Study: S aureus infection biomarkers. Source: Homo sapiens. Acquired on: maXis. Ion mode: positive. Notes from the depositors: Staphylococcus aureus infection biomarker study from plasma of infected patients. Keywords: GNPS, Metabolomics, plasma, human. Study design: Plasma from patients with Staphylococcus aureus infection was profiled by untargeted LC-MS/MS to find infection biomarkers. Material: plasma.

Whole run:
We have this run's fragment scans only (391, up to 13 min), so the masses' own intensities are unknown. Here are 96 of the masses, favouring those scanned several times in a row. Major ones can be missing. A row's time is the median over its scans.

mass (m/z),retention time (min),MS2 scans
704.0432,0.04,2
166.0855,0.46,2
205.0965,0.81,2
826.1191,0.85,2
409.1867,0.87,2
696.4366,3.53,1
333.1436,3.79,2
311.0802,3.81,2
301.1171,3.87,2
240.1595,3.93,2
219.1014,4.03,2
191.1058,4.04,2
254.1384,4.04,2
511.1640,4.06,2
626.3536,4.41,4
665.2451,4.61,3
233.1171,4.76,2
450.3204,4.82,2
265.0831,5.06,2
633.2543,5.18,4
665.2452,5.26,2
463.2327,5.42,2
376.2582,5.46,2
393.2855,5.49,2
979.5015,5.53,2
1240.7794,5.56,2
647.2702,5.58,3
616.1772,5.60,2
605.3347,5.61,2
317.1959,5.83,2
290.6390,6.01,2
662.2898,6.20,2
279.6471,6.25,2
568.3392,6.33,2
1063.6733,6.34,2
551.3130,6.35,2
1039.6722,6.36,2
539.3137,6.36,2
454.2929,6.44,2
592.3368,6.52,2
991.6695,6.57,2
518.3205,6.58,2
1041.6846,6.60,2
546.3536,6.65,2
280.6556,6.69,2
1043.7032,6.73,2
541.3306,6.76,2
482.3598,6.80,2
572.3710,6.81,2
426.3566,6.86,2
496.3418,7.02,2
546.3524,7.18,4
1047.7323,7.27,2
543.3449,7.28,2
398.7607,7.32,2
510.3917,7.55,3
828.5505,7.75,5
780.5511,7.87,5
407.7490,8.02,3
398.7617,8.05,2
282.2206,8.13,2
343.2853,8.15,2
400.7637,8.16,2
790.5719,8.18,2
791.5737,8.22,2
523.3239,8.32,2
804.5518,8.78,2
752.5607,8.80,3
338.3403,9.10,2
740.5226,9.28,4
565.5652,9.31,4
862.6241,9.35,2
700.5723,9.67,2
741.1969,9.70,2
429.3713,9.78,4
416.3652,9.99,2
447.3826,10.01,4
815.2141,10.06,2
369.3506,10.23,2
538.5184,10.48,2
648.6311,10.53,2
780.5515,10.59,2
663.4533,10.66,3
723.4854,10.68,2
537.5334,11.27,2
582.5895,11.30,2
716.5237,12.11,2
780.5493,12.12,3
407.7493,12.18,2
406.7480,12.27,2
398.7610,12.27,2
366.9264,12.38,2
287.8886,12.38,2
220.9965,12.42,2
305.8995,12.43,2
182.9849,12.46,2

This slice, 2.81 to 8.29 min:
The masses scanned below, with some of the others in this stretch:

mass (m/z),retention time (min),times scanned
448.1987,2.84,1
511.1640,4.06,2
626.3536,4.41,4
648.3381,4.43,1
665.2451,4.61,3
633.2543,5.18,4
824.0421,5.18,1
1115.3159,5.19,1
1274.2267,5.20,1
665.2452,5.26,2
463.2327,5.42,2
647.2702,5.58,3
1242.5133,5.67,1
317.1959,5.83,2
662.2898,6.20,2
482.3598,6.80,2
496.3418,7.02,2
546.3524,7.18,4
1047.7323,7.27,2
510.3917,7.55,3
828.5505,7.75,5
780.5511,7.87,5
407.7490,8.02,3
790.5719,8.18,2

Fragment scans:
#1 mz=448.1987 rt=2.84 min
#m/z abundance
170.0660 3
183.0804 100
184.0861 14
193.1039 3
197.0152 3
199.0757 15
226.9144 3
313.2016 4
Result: Tentative composition C23H30NO8+. Class: Organooxygen compounds.
Fragment ions:
199.0757 = C13H11O2+
183.0804 = C13H11O+

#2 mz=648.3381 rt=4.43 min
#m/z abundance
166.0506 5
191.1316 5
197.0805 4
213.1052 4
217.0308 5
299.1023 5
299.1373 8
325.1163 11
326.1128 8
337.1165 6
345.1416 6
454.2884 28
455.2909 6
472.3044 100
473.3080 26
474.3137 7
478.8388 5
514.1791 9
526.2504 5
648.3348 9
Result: Likely formula C32H51NO11 ([M+Na]+, ion C32H51NNaO11+). Class: Steroids and steroid derivatives. A better scan would help confirm this.
Fragment ions:
648.3348 = C32H51NNaO11+ (precursor)
472.3044 = C28H42NO5+
217.0308 = C6H10NaO7+
197.0805 = C10H13O4+
Candidates for C32H51NO11 [M+Na]+, with the chance of each:
Glycochenodeoxycholic acid 3-glucuronide, CC(CCC(=O)NCC(=O)O)C1CCC2C3C(O)CC4CC(OC5OC(C(=O)O)C(O)C(O)C5O)CCC4(C)C3CCC12C, p=0.11
CC(CCC(=O)NCC(=O)O)C1CCC2C3CCC4CC(OC5OC(C(=O)O)C(O)C(O)C5O)CCC4(C)C3CC(O)C12C (in silico), p=0.08
none of these, p=0.81

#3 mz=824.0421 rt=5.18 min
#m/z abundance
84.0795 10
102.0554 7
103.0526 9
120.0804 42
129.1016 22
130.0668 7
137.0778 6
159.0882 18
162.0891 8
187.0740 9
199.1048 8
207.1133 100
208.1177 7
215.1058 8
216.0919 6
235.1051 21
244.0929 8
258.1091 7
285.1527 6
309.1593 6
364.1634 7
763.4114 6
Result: By mass alone: 120.0804 C8H10N+, 102.0554 C4H8NO2+, 84.0795 C5H10N+. No confident formula. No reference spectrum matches.

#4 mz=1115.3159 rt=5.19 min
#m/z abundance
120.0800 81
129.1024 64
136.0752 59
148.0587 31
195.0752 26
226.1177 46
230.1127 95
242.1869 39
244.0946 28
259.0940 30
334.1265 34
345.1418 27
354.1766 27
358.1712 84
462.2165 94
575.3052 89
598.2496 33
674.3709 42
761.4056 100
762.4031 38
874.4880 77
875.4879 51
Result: By mass alone: 129.1024 C6H13N2O+, 120.0800 C8H10N+. No confident formula. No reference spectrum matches.

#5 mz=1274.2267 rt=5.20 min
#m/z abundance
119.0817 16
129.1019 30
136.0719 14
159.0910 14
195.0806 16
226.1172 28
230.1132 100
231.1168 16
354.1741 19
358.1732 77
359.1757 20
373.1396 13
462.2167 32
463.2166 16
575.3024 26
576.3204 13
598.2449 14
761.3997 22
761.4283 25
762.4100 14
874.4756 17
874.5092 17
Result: By mass alone: 159.0910 C10H11N2+, 129.1019 C6H13N2O+. No confident formula. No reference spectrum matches.

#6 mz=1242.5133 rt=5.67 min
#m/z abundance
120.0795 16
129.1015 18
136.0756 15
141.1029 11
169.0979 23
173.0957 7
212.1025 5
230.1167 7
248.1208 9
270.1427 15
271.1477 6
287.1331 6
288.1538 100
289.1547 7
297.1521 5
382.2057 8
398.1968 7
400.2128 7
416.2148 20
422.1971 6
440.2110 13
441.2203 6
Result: By mass alone: 136.0756 C8H10NO+, 120.0795 C8H10N+. No confident formula. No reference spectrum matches.

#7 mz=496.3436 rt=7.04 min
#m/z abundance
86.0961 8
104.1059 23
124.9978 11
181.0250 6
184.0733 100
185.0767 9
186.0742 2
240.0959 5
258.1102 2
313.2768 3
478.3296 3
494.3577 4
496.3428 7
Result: By mass alone: 104.1059 C5H14NO+, 86.0961 C5H12N+. No confident formula. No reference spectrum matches.

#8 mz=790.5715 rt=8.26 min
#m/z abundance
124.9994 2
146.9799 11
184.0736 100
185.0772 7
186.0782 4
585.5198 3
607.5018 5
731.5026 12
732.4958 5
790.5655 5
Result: Tentative composition C44H82NNaO7P+. Class: Glycerophospholipids.

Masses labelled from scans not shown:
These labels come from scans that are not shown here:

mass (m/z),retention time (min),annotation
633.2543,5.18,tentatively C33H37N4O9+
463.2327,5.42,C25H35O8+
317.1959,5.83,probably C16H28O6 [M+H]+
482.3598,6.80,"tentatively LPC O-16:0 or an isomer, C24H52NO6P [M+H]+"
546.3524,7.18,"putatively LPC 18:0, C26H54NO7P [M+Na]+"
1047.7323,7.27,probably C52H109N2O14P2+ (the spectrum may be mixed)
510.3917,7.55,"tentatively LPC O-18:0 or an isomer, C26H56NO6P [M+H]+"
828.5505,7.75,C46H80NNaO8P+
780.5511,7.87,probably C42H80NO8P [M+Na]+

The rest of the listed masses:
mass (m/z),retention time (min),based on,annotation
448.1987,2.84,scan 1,tentatively C23H30NO8+
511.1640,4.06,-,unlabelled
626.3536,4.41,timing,probably [M+H]+ of the molecule that gives 648.3381 (C32H51NO11)
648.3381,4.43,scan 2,probably C32H51NO11 [M+Na]+
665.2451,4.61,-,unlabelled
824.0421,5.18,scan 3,unlabelled
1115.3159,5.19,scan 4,unlabelled
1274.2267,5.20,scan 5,unlabelled
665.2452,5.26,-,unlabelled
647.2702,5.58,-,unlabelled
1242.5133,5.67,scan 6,unlabelled
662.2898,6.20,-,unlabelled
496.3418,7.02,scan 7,unlabelled
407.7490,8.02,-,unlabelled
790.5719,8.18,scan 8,tentatively C44H82NNaO7P+

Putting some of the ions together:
- At 4.43 min, 2 masses probably come from one molecule, C32H51NO11: 648.3381 [M+Na]+ and 626.3536 [M+H]+.